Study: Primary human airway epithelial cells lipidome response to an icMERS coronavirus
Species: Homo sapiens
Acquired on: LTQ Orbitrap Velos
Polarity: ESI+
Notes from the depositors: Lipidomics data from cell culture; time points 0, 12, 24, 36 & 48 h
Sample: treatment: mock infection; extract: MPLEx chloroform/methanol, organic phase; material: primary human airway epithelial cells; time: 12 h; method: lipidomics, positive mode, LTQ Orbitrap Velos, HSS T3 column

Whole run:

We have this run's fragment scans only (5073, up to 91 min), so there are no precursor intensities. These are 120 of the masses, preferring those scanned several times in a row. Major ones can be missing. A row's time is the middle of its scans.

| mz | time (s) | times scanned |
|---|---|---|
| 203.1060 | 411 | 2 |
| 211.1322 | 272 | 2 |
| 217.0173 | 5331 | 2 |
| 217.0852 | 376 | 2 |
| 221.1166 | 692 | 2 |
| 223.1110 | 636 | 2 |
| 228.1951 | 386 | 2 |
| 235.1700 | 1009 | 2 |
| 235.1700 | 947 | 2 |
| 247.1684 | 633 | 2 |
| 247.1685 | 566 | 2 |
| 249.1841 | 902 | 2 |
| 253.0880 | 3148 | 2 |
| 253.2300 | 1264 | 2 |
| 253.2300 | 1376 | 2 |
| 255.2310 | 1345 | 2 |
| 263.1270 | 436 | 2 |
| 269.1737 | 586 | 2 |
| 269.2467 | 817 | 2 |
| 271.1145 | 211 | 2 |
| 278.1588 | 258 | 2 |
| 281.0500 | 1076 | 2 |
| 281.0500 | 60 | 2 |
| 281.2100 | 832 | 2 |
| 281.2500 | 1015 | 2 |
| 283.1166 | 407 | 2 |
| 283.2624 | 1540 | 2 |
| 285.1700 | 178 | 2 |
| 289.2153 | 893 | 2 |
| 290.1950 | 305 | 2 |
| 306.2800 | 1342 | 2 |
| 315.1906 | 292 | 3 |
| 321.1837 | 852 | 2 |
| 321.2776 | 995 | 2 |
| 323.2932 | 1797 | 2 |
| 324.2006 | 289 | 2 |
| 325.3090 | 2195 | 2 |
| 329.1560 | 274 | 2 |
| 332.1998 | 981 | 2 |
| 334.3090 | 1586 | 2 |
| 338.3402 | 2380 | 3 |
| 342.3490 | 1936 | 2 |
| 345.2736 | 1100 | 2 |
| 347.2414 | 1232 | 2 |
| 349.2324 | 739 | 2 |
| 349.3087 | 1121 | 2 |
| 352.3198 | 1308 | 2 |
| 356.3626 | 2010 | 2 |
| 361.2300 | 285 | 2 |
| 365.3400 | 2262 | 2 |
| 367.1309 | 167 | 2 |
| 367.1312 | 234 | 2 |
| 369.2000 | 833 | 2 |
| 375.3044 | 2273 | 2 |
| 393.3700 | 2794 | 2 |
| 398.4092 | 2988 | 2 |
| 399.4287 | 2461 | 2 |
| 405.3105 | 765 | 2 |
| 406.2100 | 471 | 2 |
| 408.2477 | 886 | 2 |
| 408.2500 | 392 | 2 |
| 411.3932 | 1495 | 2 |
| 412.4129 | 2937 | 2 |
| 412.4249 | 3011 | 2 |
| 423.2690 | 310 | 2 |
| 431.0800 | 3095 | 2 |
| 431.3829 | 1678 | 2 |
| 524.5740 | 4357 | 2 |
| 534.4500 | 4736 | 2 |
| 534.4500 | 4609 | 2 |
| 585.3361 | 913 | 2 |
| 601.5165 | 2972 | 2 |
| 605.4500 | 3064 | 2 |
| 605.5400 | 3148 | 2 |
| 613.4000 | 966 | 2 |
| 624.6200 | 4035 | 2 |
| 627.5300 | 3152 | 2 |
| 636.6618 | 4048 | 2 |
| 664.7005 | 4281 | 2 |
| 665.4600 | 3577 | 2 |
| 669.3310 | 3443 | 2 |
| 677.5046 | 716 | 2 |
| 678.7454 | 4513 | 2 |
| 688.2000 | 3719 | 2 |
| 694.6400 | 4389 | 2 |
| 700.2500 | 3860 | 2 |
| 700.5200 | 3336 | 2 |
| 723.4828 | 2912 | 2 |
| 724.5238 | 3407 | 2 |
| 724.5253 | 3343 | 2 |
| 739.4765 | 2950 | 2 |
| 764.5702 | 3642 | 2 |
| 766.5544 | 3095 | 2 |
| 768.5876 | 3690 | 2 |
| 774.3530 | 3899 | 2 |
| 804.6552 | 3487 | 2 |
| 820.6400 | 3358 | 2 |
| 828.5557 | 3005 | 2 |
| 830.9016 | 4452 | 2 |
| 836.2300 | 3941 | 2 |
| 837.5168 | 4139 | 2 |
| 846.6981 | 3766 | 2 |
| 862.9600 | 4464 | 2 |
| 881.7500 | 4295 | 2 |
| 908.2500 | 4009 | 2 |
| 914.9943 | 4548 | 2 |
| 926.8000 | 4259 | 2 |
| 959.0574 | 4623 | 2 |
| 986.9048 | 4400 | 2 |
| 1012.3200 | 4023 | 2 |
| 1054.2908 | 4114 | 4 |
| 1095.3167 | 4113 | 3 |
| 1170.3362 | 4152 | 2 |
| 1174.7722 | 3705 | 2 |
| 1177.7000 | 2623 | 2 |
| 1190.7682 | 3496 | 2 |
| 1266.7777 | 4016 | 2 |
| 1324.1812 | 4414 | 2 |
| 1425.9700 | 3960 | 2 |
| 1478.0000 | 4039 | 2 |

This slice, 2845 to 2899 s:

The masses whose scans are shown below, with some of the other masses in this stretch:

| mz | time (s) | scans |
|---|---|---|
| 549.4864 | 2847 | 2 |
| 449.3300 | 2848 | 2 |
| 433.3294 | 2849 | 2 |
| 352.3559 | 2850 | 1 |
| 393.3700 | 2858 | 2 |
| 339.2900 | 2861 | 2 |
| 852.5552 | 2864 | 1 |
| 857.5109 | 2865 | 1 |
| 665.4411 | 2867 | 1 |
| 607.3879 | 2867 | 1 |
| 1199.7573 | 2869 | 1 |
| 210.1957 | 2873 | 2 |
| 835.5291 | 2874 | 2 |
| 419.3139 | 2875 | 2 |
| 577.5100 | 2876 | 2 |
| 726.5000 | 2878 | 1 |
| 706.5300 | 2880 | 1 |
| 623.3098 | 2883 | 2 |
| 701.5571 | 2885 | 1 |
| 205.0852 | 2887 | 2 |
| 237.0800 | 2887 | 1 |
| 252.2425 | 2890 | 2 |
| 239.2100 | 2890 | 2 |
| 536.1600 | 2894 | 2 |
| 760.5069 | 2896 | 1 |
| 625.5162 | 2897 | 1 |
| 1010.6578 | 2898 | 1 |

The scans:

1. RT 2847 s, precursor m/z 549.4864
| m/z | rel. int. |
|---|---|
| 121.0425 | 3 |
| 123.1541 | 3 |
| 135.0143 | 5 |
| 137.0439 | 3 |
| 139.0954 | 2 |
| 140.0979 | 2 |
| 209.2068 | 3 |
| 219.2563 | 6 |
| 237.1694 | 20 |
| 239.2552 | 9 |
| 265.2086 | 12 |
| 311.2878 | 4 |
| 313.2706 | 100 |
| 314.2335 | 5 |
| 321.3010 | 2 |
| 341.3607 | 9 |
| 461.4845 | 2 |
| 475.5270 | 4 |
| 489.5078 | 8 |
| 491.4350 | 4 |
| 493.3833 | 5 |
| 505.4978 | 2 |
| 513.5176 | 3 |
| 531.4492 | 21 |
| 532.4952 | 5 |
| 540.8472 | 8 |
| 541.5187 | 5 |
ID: Tentative composition C35H65O4+. A better scan would help confirm this. Some main peaks are unassigned, so the spectrum may be mixed.

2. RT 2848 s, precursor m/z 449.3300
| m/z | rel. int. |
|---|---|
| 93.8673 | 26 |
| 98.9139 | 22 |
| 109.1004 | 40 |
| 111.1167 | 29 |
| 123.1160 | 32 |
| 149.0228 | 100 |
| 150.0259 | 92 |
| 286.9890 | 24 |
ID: By mass alone: 123.1160 C9H15+, 111.1167 C8H15+, 109.1004 C8H13+.

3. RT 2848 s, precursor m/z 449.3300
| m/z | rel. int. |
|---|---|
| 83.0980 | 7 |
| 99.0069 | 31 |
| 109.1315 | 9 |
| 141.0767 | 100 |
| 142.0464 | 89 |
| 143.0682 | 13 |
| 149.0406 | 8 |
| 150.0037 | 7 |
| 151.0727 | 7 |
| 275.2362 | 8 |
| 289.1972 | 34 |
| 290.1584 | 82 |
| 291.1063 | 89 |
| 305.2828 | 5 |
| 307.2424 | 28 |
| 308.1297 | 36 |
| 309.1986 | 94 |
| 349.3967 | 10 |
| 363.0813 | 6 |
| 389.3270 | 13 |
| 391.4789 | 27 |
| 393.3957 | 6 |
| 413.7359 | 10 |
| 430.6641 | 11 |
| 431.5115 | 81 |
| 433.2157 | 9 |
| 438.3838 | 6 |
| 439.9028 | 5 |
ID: By mass alone: 141.0767 C5H9N4O+, 99.0069 C4H3O3+.

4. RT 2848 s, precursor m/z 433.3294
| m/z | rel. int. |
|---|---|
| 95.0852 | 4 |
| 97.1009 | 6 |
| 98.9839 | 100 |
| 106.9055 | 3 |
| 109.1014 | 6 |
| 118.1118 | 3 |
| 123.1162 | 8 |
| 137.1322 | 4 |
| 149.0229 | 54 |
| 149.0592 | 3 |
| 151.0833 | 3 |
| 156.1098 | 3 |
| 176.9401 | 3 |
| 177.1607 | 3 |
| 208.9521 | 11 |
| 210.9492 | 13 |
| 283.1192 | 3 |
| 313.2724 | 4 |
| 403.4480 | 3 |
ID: Tentative composition C27H45O4+. Some main peaks are unassigned, so the spectrum may be mixed.

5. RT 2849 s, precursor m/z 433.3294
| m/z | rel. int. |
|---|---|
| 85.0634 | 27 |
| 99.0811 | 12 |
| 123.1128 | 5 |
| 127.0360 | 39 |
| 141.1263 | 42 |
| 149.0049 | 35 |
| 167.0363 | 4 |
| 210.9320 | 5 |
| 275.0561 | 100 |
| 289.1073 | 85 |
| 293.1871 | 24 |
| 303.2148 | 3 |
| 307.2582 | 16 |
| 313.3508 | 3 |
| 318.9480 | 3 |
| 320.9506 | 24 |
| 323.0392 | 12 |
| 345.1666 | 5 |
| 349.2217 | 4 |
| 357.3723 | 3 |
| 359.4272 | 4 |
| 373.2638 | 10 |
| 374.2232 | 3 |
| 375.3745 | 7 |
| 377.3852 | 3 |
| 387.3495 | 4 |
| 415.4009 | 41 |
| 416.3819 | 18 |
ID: Tentative composition C27H45O4+. Some main peaks are unassigned, so the spectrum may be mixed.

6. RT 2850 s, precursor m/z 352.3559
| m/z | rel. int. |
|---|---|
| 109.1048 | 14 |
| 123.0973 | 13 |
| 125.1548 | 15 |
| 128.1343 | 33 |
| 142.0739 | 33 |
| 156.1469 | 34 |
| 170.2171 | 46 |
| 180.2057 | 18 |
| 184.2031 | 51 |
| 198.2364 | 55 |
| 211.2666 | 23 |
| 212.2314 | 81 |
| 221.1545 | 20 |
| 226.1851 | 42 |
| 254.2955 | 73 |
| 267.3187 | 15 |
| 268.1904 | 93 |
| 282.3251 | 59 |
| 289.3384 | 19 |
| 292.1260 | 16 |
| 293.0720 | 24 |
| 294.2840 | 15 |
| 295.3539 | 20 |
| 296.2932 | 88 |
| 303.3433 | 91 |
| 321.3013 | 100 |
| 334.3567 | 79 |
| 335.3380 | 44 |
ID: Tentative composition C23H46NO+.

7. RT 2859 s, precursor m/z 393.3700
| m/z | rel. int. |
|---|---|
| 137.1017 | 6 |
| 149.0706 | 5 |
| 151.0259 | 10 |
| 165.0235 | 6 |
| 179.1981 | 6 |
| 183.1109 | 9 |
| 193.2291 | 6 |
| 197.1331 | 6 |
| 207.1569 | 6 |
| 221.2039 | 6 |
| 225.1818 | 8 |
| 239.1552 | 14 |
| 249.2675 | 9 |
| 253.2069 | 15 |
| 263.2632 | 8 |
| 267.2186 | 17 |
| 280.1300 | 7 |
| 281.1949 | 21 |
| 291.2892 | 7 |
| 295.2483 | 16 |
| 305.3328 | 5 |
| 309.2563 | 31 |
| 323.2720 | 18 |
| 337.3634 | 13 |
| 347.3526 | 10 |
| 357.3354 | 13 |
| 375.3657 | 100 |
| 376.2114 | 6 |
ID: Tentative composition C26H49O2+. Some main peaks are unassigned, so the spectrum may be mixed.

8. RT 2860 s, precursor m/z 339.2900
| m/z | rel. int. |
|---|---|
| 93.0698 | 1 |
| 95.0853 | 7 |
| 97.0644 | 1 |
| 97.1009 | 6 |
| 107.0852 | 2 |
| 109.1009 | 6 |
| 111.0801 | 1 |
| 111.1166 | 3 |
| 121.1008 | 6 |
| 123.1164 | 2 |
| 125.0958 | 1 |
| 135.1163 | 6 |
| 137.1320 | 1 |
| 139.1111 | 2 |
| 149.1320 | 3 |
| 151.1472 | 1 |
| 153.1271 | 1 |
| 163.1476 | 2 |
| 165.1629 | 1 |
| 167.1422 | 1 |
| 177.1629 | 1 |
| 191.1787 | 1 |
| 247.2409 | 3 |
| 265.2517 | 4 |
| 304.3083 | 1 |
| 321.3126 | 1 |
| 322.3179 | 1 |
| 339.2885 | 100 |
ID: Ion C21H39O3+, likely [M+H-H2O]+ of C21H40O4; structure open. Estimated probability 0.84.
Peak assignments:
- m/z 93.0698 C7H9+
- m/z 95.0853 C7H11+
- m/z 97.0644 C6H9O+
- m/z 97.1009 C7H13+
- m/z 107.0852 C8H11+
- m/z 109.1009 C8H13+
- m/z 111.0801 C7H11O+
- m/z 111.1166 C8H15+
- m/z 121.1008 C9H13+
- m/z 123.1164 C9H15+
- m/z 125.0958 C8H13O+
- m/z 135.1163 C10H15+
- m/z 137.1320 C10H17+
- m/z 139.1111 C9H15O+
- m/z 149.1320 C11H17+
- m/z 151.1472 C11H19+
- m/z 153.1271 C10H17O+
- m/z 163.1476 C12H19+
- m/z 165.1629 C12H21+
- m/z 167.1422 C11H19O+
- m/z 177.1629 C13H21+
- m/z 191.1787 C14H23+
- m/z 247.2409 C18H31+
- m/z 265.2517 C18H33O+
- m/z 339.2885 C21H39O3+ precursor

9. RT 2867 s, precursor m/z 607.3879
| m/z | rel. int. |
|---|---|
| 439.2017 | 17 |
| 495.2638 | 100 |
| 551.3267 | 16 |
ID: Ion C38H56O4P+, likely [M+H]+ of C38H55O4P; structure open. Estimated probability 0.88.
Peak assignments:
- m/z 439.2017 C26H32O4P+
- m/z 495.2638 C30H40O4P+
- m/z 551.3267 C34H48O4P+
Structure candidates for C38H55O4P [M+H]+, most likely first:
- CC(C)(C)c1ccc(OP(=O)(Oc2ccc(C(C)(C)C)cc2C(C)(C)C)Oc2ccc(C(C)(C)C)cc2C(C)(C)C)cc1 (in silico): 0.16
- (2-tert-butylphenyl) bis(2,4-ditert-butylphenyl) phosphate, CC(C)(C)c1ccc(OP(=O)(Oc2ccccc2C(C)(C)C)Oc2ccc(C(C)(C)C)cc2C(C)(C)C)c(C(C)(C)C)c1: 0.04
- not listed: 0.80

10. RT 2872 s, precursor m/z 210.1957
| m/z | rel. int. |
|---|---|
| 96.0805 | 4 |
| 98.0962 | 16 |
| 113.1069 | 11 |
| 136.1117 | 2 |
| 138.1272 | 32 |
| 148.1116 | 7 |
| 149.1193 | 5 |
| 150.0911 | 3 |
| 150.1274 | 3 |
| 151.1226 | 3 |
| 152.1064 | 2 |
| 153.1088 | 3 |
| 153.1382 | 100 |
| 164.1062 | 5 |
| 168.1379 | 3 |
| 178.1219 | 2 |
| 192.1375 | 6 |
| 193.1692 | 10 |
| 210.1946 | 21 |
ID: Ion C12H24N3+, likely [M+H]+ of C12H23N3; structure open. Estimated probability 0.85.
Peak assignments:
- m/z 98.0962 C6H12N+
- m/z 113.1069 C6H13N2+
- m/z 138.1272 C9H16N+
- m/z 153.1382 C9H17N2+
- m/z 193.1692 C12H21N2+
- m/z 210.1946 C12H24N3+ precursor

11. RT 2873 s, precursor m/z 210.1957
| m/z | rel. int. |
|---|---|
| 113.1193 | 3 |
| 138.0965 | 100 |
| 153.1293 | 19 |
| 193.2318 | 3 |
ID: Ion formula C12H24N3+; adduct and structure open. A better scan would help confirm this. Some main peaks are unassigned, so the spectrum may be mixed.

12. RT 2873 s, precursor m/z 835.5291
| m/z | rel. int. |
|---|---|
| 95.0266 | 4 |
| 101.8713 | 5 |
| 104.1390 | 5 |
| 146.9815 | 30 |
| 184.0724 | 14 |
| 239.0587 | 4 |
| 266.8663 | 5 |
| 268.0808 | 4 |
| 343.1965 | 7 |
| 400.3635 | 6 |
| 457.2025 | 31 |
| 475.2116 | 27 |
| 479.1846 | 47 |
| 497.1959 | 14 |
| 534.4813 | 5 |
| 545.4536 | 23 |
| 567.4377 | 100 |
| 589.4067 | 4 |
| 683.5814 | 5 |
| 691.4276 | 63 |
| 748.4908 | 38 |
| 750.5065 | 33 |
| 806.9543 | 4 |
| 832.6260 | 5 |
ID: Tentative composition C43H80O13P+. Another ion of the same compound would help confirm this.

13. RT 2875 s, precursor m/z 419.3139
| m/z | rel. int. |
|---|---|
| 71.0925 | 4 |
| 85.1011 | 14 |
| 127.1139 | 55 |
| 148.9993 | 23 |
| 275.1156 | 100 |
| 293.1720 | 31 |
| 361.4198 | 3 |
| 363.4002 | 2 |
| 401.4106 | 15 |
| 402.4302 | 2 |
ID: Ion formula C26H43O4+; adduct and structure open. A better scan would help confirm this. Some main peaks are unassigned, so the spectrum may be mixed.

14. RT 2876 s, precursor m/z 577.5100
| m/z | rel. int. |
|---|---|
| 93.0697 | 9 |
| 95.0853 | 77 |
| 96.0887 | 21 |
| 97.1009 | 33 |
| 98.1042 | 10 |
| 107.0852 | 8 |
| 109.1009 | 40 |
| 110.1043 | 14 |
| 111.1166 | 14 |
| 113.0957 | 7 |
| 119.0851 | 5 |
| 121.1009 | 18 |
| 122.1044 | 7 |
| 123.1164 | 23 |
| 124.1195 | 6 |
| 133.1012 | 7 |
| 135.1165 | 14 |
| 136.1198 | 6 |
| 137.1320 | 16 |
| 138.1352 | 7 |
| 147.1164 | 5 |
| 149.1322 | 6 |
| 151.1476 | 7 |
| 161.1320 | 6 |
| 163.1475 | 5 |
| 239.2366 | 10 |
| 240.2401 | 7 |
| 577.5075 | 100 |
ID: By mass alone: 163.1475 C12H19+, 161.1320 C12H17+, 151.1476 C11H19+, 149.1322 C11H17+, 147.1164 C11H15+, 137.1320 C10H17+, 135.1165 C10H15+, 133.1012 C10H13+, 123.1164 C9H15+, 121.1009 C9H13+, 119.0851 C9H11+, 111.1166 C8H15+, 109.1009 C8H13+, 107.0852 C8H11+, 97.1009 C7H13+, 95.0853 C7H11+, 93.0697 C7H9+.

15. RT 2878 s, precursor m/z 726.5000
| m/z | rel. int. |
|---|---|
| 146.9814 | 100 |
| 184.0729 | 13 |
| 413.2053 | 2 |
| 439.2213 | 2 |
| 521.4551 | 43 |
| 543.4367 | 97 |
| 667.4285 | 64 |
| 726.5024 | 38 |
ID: Ion C38H74NNaO8P+, likely [M+Na]+ of C38H74NO8P; structure open. Estimated probability 0.87. Likely class: Glycerophospholipids.
Peak assignments:
- m/z 146.9814 C2H5NaO4P+
- m/z 667.4285 C35H65NaO8P+
- m/z 726.5024 C38H74NNaO8P+ precursor

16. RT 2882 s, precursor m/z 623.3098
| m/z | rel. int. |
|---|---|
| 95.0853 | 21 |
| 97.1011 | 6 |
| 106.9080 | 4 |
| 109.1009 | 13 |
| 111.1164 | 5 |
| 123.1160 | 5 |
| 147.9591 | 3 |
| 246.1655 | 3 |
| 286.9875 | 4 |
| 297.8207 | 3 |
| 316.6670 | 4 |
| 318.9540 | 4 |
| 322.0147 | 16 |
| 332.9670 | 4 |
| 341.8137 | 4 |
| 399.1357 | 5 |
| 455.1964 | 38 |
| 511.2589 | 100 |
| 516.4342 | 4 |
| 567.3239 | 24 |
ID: By mass alone: 109.1009 C8H13+, 97.1011 C7H13+, 95.0853 C7H11+.

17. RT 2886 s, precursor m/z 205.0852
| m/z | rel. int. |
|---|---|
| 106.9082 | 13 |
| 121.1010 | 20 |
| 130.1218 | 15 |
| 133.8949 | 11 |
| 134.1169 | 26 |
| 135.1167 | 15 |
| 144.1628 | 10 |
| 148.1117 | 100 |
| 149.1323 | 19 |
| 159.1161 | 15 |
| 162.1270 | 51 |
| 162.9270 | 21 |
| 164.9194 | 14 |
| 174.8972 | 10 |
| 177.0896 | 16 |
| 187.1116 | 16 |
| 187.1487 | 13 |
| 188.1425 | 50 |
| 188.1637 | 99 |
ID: Tentative composition C12H13O3+. This spectrum alone may not be enough to confirm it.

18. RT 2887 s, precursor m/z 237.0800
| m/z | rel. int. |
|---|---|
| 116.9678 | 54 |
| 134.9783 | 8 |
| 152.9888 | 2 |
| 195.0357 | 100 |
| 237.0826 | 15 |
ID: Reads as inorganic or metal-containing ion. Estimated probability 0.93.

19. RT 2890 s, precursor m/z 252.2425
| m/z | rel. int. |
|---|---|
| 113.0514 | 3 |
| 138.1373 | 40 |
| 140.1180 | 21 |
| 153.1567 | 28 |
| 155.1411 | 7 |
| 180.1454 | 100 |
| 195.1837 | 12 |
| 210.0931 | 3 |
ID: Ion formula C15H30N3+; adduct and structure open. A better scan would help confirm this. Some main peaks are unassigned, so the spectrum may be mixed.

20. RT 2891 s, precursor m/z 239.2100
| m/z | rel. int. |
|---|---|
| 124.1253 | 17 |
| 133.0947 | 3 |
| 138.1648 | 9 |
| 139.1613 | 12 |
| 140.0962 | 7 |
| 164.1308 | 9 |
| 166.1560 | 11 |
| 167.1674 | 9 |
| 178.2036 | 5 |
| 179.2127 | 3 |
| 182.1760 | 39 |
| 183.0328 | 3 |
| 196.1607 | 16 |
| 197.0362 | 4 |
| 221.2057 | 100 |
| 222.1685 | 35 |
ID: Ion formula C14H27N2O+; adduct and structure open. A better scan would help confirm this. Some main peaks are unassigned, so the spectrum may be mixed.

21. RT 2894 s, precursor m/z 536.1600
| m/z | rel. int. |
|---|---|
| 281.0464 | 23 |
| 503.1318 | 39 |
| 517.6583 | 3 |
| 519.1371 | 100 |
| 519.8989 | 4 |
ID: Reads as siloxane background ion. A better scan would help confirm this. Estimated probability 0.93.

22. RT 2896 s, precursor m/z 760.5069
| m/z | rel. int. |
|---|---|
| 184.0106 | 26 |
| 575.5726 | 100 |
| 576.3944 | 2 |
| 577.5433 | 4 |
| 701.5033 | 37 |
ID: Tentative composition C40H75NO10P+. Estimated probability 0.88. Likely class: Glycerophospholipids. A better scan would help confirm this.
Peak assignments:
- m/z 575.5726 C39H75O2+

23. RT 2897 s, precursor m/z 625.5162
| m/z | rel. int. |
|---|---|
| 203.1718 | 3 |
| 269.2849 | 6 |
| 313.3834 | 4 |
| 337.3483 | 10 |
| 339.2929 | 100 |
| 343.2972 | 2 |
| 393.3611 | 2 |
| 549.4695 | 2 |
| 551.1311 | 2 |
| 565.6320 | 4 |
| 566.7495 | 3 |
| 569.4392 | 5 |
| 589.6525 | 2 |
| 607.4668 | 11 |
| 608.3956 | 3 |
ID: Ion formula C41H69O4+; adduct and structure open. A better scan would help confirm this. Some main peaks are unassigned, so the spectrum may be mixed.

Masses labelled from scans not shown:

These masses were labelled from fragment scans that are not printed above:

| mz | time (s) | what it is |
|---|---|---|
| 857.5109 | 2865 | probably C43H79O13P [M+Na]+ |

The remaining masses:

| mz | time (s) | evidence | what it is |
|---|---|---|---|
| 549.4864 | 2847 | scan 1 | tentatively C35H65O4+ (the spectrum may be mixed) |
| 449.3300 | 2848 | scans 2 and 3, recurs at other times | not assigned (perhaps background, or a peak's tail) |
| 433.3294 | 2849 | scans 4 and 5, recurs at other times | tentatively C27H45O4+ (the spectrum may be mixed) (perhaps background, or a peak's tail) |
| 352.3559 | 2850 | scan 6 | tentatively C23H46NO+ |
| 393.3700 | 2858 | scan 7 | tentatively C26H49O2+ (the spectrum may be mixed) |
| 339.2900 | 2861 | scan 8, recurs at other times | probably C21H40O4 [M+H-H2O]+ (perhaps background, or a peak's tail) |
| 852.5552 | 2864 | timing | probably [M+NH4]+ of the molecule that gives 857.5109 (C43H79O13P) |
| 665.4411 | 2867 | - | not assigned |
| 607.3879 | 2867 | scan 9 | probably C38H55O4P [M+H]+ |
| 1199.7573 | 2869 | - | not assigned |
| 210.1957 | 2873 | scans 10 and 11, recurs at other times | probably C12H23N3 [M+H]+ (perhaps background, or a peak's tail) |
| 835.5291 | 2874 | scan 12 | tentatively C43H80O13P+ |
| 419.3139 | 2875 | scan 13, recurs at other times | probably C26H43O4+ (the spectrum may be mixed) (perhaps background, or a peak's tail) |
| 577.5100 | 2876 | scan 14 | not assigned |
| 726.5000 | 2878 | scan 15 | probably C38H74NO8P [M+Na]+ |
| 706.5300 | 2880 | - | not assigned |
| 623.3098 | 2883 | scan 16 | not assigned |
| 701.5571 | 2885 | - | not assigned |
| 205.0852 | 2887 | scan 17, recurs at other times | tentatively C12H13O3+ (perhaps background, or a peak's tail) |
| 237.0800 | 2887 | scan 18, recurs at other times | probably an inorganic or metal-containing ion (perhaps background, or a peak's tail) |
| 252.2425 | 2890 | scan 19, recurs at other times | probably C15H30N3+ (the spectrum may be mixed) (perhaps background, or a peak's tail) |
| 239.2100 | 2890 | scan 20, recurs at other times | probably C14H27N2O+ (the spectrum may be mixed) (perhaps background, or a peak's tail) |
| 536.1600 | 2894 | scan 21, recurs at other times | probably a siloxane background ion (perhaps background, or a peak's tail) |
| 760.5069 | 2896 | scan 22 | tentatively C40H75NO10P+ |
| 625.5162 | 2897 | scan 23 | probably C41H69O4+ (the spectrum may be mixed) |
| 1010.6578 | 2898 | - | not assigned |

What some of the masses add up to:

- At 2865 s, 2 masses probably come from one molecule, C43H79O13P: 857.5109 [M+Na]+ and 852.5552 [M+NH4]+.